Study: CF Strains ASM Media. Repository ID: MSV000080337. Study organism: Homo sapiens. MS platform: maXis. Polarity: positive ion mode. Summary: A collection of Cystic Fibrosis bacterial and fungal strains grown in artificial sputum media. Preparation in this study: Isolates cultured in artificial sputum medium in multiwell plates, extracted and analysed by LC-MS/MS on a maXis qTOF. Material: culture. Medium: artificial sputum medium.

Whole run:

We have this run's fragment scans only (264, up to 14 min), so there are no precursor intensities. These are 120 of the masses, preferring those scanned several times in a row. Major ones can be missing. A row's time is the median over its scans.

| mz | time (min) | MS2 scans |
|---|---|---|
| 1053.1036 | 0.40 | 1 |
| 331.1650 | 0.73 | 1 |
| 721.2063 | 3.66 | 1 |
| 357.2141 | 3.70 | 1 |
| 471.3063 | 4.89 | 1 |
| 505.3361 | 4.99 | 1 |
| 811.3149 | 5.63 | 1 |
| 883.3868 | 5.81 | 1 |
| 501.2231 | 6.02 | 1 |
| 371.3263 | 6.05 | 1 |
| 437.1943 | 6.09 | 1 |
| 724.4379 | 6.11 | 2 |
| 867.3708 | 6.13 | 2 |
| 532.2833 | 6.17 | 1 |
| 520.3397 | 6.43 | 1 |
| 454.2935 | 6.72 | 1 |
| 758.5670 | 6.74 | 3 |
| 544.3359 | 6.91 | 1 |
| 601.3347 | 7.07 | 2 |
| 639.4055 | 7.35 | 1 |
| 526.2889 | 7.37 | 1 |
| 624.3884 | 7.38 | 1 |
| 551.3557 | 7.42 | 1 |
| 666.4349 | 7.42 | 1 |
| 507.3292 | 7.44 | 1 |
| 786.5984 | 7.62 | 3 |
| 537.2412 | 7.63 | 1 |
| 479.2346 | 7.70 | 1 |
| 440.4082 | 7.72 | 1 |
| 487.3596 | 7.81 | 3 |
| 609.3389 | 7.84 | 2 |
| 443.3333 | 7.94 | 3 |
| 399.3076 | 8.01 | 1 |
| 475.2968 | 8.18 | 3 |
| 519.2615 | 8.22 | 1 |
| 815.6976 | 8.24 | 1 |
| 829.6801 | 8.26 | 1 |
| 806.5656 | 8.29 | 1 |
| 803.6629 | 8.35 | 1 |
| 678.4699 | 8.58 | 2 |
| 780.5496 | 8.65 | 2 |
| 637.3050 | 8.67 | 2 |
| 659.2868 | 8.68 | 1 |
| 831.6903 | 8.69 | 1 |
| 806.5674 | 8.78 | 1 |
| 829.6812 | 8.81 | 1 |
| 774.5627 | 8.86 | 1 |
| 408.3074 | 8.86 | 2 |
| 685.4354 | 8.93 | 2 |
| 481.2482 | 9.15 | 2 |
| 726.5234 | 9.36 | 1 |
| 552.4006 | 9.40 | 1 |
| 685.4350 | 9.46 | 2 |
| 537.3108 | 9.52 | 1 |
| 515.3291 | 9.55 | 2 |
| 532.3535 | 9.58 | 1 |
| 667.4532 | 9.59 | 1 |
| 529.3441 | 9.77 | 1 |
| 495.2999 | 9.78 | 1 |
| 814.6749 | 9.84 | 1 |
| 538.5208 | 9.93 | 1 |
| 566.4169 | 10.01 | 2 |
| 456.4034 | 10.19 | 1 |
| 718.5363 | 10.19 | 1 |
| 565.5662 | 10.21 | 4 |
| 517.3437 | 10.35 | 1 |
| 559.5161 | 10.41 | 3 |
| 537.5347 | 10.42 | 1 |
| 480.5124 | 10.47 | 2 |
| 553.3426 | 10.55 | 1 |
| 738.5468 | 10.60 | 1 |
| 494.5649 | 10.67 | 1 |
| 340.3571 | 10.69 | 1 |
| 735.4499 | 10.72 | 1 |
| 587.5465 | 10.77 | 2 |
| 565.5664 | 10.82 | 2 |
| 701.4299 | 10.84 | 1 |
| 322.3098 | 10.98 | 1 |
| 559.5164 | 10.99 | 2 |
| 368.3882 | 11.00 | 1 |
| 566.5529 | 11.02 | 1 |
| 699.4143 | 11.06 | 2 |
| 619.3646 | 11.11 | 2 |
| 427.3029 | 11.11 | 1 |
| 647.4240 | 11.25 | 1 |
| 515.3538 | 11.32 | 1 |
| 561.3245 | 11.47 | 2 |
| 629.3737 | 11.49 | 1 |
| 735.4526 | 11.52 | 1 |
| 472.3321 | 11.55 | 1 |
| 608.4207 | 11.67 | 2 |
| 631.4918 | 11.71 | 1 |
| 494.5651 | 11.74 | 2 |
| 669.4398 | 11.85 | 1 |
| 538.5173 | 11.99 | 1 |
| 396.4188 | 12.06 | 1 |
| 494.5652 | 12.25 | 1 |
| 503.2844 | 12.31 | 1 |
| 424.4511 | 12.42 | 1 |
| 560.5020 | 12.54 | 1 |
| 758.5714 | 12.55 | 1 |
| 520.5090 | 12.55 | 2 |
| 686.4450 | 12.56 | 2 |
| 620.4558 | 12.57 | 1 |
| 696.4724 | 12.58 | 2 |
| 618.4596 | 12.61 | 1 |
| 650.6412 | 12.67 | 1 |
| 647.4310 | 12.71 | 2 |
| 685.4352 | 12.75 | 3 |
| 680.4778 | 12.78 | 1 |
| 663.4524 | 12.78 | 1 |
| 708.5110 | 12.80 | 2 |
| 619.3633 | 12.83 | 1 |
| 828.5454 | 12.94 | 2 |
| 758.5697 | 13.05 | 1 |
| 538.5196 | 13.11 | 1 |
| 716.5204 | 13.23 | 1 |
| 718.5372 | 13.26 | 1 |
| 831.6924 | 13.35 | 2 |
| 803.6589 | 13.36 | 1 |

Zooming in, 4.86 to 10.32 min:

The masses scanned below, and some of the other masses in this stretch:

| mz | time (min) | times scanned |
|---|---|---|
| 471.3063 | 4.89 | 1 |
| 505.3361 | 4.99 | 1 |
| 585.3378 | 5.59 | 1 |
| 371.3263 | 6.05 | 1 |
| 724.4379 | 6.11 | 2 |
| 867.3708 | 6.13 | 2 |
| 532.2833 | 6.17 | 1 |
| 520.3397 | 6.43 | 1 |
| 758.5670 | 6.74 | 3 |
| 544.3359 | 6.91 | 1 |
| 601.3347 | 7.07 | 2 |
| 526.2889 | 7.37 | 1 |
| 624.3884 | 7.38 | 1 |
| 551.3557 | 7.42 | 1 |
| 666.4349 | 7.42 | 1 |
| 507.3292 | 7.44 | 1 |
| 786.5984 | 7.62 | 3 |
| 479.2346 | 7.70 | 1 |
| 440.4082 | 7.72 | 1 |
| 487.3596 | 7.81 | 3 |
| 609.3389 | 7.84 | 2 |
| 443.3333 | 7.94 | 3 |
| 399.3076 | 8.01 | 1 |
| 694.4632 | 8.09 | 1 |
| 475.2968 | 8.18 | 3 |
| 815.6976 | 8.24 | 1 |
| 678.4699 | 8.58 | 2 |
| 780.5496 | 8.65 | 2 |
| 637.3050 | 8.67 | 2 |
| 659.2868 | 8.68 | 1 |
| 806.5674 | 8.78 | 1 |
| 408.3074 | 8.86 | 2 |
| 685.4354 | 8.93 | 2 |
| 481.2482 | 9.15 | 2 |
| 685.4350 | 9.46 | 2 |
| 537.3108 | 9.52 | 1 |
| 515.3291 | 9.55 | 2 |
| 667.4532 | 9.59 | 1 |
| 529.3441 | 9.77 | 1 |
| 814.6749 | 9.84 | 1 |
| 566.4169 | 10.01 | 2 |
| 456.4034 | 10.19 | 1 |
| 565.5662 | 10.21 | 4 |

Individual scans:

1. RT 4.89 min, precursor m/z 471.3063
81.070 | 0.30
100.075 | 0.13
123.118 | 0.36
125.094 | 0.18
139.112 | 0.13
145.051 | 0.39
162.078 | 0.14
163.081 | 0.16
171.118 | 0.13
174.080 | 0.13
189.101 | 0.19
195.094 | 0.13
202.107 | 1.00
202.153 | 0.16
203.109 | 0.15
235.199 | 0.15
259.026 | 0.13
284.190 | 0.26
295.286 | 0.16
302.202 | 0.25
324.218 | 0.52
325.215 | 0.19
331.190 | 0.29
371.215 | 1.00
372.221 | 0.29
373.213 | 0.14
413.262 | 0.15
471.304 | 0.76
By mass alone: 123.118 C9H15+, 81.070 C6H9+. Formula: undetermined. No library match.

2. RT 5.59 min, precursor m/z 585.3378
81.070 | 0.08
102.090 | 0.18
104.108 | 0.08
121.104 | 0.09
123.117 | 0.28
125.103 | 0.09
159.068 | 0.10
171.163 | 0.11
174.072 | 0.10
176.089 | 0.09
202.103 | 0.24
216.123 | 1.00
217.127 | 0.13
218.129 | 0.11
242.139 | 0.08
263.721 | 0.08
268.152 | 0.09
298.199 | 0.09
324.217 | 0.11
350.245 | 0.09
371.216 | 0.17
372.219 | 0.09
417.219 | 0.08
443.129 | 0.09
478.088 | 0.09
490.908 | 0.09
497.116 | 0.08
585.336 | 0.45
By mass alone: 123.117 C9H15+, 104.108 C5H14NO+, 81.070 C6H9+. Formula: undetermined. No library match.

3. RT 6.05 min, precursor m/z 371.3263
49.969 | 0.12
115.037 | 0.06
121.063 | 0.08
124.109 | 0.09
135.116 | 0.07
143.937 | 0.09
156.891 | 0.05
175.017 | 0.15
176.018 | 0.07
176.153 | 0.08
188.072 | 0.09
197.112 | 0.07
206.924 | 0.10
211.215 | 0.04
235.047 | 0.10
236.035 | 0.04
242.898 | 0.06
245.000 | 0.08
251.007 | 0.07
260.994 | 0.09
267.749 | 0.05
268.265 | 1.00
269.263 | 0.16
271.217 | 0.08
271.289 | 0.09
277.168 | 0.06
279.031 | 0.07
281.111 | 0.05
Ion formula C21H43N2O3+; adduct and structure open. This scan alone may not settle the call. (p = 0.97).
Peak assignments:
135.116 = C10H15+
268.265 = C17H34NO+ (loss of C4H9NO2)

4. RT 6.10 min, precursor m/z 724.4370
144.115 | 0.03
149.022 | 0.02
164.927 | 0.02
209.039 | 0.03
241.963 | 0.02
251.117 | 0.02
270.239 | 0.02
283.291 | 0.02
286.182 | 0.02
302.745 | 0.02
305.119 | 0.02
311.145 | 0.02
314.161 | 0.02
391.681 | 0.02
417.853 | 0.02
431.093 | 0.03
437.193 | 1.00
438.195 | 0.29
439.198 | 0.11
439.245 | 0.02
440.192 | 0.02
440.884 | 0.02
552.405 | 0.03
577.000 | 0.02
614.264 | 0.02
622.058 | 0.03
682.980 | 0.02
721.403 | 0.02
Tentative formulas, best first: C35H67NO12P+ 0.09. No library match.

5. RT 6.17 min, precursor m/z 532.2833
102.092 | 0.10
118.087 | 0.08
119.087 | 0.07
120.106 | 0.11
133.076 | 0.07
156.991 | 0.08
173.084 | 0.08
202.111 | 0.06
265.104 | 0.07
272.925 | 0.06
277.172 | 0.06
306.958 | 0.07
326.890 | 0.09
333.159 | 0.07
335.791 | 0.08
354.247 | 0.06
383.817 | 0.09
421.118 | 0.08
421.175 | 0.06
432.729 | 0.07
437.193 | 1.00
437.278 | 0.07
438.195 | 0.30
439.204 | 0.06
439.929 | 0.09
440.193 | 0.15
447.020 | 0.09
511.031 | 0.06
By mass alone: 119.087 C9H11+, 118.087 C5H12NO2+. Formula: undetermined. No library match.

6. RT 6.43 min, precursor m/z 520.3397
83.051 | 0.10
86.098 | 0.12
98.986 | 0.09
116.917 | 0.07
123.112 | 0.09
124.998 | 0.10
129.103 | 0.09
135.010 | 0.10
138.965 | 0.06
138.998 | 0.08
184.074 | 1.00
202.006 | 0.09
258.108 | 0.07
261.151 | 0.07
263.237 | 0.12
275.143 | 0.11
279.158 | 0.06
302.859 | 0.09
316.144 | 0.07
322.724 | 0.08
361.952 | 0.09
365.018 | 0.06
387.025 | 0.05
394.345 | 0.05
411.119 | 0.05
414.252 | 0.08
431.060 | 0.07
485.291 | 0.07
C26H51NO7P+; most likely C26H50NO7P as [M+H]+. No structure assigned. (p = 0.83). Class: Glycerophospholipids.
Peak assignments:
83.051 = C5H7O+
86.098 = C5H12N+
184.074 = C5H15NO4P+
258.108 = C8H21NO6P+
263.237 = C18H31O+
275.143 = C20H19O+
279.158 = C16H23O4+

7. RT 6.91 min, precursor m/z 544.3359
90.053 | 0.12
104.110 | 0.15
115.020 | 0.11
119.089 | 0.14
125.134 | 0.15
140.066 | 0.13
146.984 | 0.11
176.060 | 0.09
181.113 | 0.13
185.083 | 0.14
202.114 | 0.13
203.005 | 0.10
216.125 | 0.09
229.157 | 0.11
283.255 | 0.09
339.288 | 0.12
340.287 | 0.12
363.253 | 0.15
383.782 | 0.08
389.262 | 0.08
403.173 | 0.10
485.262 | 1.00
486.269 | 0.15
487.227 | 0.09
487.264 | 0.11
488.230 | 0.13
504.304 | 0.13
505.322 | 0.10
Tentatively the lipid LPC 18:1 (C26H52NO7P, [M+Na]+). This scan alone may not settle the call. (p = 0.52).
Peak assignments:
125.134 = C9H17+
146.984 = C4H4O4P+
485.262 = C23H43NaO7P+ (loss of C3H9N)
504.304 = C23H48NNaO7P+ (loss of C3H4)
505.322 = C24H51NaO7P+ (loss of C2HN)

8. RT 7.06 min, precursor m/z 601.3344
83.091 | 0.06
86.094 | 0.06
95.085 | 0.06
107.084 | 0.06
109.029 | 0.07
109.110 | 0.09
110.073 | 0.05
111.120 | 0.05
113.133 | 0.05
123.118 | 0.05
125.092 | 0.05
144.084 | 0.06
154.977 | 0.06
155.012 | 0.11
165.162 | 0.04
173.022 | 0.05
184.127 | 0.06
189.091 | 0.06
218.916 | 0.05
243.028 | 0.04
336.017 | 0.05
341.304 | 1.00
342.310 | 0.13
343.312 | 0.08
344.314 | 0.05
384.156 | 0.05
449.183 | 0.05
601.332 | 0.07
Likely the lipid LPI 18:0 (C27H53O12P, [M+H]+). (p = 0.75).
Peak assignments:
95.085 = C7H11+
107.084 = C8H11+
109.029 = C6H5O2+
113.133 = C8H17+
123.118 = C9H15+
173.022 = C3H10O6P+
189.091 = C12H13O2+
341.304 = C21H41O3+
601.332 = C27H54O12P+ (precursor)

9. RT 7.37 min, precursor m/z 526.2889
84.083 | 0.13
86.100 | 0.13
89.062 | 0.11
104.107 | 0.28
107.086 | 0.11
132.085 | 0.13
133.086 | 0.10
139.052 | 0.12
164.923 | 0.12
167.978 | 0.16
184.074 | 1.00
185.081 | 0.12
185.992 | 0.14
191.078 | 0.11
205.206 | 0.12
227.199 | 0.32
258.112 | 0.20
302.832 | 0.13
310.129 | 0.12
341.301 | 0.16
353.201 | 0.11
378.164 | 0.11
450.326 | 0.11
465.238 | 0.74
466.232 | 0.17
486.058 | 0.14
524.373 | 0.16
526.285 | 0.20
By mass alone: 107.086 C8H11+, 104.107 C5H14NO+. Possible markers: 104.107 (choline). Formula: undetermined. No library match.

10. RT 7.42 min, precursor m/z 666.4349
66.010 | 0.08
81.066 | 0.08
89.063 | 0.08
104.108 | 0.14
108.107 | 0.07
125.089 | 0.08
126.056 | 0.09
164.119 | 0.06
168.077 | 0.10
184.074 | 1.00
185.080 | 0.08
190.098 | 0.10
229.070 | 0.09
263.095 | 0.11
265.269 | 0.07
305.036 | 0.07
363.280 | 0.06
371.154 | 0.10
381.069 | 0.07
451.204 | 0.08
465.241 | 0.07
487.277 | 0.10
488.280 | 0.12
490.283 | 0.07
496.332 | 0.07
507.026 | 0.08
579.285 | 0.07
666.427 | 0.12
C33H65NO10P+; most likely C33H64NO10P as [M+H]+. No structure assigned. (p = 0.72).
Peak assignments:
104.108 = C5H14NO+
126.056 = C6H8NO2+
184.074 = C5H15NO4P+
185.080 = C9H13O4+
229.070 = C10H13O6+
666.427 = C33H65NO10P+ (precursor)

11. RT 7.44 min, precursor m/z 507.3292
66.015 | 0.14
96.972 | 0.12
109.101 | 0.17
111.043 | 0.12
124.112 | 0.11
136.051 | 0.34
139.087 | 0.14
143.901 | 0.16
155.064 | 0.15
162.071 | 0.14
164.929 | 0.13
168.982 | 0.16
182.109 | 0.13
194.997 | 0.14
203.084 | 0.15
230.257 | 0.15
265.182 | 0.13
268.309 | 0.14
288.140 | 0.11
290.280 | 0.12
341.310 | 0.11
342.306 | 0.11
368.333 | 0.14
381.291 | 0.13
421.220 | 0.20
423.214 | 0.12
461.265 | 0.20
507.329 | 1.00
Best ion formula, uncertain: C27H48NaO7+. Another ion of the same compound would help confirm this. Some main peaks are unassigned, so the spectrum may be mixed.

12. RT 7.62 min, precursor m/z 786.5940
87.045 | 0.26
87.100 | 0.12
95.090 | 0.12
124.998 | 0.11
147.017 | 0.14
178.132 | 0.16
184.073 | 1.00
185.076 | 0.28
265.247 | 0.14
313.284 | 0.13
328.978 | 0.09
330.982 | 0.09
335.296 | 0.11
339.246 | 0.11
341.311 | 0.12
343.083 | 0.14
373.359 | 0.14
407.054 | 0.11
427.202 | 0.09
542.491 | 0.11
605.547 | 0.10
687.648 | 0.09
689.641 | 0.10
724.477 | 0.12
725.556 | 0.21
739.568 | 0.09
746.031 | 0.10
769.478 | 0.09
Ion formula C44H85NO8P+; adduct and structure open. This scan alone may not settle the call. (p = 0.91).
Peak assignments:
87.045 = C4H7O2+
184.073 = C5H15NO4P+
335.296 = C22H39O2+
542.491 = C36H64NO2+
739.568 = C43H80O7P+ (loss of CH5NO)

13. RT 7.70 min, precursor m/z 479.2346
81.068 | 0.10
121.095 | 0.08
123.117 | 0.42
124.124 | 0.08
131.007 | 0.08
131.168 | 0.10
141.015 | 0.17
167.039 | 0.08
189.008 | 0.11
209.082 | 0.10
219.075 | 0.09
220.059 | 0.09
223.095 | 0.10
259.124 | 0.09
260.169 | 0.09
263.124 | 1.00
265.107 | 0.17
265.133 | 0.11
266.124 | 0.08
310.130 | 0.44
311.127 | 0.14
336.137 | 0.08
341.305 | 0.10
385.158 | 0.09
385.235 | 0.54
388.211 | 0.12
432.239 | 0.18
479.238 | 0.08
C22H36N2NaO8+; most likely C22H36N2O8 as [M+Na]+. No structure assigned. This scan alone may not settle the call. (p = 0.84).
Peak assignments:
123.117 = C9H15+
209.082 = C11H13O4+
223.095 = C10H16NaO4+
265.107 = C14H17O5+
266.124 = C10H20NO7+
310.130 = C15H20NO6+ (loss of C7H16NNaO2)
311.127 = C19H19O4+
385.235 = C19H33N2O6+ (loss of C3H3NaO2)
479.238 = C22H36N2NaO8+ (precursor)

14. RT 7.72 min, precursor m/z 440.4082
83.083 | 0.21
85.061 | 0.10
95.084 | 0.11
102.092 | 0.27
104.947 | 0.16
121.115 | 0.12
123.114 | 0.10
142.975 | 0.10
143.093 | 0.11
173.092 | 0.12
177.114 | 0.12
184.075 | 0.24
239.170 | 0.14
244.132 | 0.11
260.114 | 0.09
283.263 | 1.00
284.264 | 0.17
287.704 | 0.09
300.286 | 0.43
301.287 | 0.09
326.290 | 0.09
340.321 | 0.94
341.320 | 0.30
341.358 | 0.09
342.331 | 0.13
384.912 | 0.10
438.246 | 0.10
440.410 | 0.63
Best ion formula, uncertain: C27H54NO3+. This scan alone may not settle the call. (p = 0.79).
Peak assignments:
102.092 = C5H12NO+
283.263 = C18H35O2+ (loss of C9H19NO)
340.321 = C21H42NO2+ (loss of C6H12O)
341.320 = C25H41+
440.410 = C27H54NO3+ (precursor)

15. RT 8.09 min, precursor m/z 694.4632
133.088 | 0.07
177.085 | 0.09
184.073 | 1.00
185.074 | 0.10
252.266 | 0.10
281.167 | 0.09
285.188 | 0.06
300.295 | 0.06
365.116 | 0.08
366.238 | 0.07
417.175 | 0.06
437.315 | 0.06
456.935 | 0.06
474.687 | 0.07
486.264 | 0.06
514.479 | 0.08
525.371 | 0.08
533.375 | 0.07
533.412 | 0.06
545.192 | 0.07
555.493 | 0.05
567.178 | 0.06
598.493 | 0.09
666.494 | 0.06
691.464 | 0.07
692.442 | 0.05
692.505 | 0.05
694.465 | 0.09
Tentatively the lipid PS 29:0 (C35H68NO10P, [M+H]+). (p = 0.58).
Peak assignments:
184.073 = C5H15NO4P+
366.238 = C17H37NO5P+
533.375 = C32H54O4P+
533.412 = C33H58O3P+
694.465 = C35H69NO10P+ (precursor)

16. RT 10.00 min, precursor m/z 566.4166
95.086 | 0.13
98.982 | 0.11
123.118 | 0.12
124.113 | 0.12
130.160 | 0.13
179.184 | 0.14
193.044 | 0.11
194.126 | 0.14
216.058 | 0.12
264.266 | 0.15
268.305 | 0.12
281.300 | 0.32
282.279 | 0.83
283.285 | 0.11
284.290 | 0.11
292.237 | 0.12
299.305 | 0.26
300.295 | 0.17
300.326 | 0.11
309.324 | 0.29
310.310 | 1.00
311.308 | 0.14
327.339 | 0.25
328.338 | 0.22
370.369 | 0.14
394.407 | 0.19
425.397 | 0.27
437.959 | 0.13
Likely the lipid LPE 24:0 (C29H60NO7P, [M+H]+). This scan alone may not settle the call. (p = 0.70).
Peak assignments:
95.086 = C7H11+
124.113 = C8H14N+
130.160 = C8H20N+
264.266 = C18H34N+
282.279 = C18H36NO+
300.326 = C19H42NO+
310.310 = C20H40NO+
370.369 = C23H48NO2+ (loss of C6H13O5P)
394.407 = C26H52NO+ (loss of C3H9O6P)
425.397 = C27H53O3+ (loss of C2H8NO4P)

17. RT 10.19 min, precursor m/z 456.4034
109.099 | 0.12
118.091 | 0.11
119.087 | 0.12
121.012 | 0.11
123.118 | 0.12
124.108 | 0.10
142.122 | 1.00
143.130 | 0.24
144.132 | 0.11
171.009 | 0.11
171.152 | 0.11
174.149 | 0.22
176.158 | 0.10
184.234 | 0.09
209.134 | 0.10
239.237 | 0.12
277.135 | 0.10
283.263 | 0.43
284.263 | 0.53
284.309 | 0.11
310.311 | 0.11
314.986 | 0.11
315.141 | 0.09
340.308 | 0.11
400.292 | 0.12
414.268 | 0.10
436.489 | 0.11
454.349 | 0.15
Best ion formula, uncertain: C27H54NO4+. (p = 0.60).
Peak assignments:
119.087 = C9H11+
123.118 = C9H15+
142.122 = C8H16NO+
174.149 = C9H20NO2+
239.237 = C16H31O+
283.263 = C18H35O2+ (loss of C9H19NO2)
310.311 = C20H40NO+ (loss of C7H14O3)

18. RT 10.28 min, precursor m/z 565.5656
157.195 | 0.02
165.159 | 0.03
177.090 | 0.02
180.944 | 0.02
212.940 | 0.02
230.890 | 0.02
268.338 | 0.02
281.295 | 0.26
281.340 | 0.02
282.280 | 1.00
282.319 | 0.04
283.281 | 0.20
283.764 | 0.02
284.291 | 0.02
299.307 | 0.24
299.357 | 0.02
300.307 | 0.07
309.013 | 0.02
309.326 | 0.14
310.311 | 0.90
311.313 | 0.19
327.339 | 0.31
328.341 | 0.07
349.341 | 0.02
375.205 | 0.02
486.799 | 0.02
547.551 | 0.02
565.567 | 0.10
[M+H]+ of C36H72N2O2; probably N-[2-(hexadecanoylamino)ethyl]octadecanamide, CCCCCCCCCCCCCCCCCC(=O)NCCNC(=O)CCCCCCCCCCCCCCC or a near isomer. (p = 0.72).
Peak assignments:
281.295 = C18H37N2+
282.280 = C18H36NO+
299.307 = C18H39N2O+
309.326 = C20H41N2+
310.311 = C20H40NO+
327.339 = C20H43N2O+
565.567 = C36H73N2O2+ (precursor)

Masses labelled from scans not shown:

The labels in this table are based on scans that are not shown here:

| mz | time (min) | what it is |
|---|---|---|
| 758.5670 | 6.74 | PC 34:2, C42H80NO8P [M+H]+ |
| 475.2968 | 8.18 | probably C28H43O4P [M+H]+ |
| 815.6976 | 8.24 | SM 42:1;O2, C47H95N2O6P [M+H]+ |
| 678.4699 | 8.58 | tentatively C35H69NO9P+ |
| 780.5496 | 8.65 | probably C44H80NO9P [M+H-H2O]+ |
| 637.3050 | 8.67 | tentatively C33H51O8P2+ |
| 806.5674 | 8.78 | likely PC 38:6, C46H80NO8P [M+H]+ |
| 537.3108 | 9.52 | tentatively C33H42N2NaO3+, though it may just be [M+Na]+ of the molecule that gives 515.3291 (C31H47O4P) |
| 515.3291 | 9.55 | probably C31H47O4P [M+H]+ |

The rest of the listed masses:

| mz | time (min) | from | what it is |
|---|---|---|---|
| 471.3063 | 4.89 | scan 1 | not assigned |
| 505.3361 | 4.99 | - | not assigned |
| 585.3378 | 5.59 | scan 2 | not assigned |
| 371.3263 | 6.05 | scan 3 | probably C21H43N2O3+ |
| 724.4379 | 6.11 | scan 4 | not assigned |
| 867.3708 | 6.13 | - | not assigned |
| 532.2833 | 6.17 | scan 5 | not assigned |
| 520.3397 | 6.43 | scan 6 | probably C26H50NO7P [M+H]+ |
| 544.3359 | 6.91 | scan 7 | tentatively LPC 18:1, C26H52NO7P [M+Na]+ |
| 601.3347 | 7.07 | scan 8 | likely LPI 18:0, C27H53O12P [M+H]+ |
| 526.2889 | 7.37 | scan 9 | not assigned |
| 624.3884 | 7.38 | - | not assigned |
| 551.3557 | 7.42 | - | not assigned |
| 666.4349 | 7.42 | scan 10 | probably C33H64NO10P [M+H]+ |
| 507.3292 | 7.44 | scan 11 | tentatively C27H48NaO7+ (the spectrum may be mixed) |
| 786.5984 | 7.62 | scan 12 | probably C44H85NO8P+ |
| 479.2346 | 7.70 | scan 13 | probably C22H36N2O8 [M+Na]+ |
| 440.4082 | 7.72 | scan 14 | tentatively C27H54NO3+ |
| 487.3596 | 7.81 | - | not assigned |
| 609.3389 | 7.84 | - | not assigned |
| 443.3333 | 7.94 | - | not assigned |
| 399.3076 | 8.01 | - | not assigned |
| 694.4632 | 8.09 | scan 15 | tentatively PS 29:0, C35H68NO10P [M+H]+ |
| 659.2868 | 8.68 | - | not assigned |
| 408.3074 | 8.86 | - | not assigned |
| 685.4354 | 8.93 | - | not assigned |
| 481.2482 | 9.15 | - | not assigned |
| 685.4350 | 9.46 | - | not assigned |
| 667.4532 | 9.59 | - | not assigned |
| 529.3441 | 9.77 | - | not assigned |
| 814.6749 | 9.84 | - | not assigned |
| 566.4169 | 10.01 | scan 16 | likely LPE 24:0, C29H60NO7P [M+H]+ |
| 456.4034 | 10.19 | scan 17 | tentatively C27H54NO4+ |
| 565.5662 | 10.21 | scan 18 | likely N-[2-(hexadecanoylamino)ethyl]octadecanamide or an isomer, C36H72N2O2 [M+H]+, usually a lab contaminant |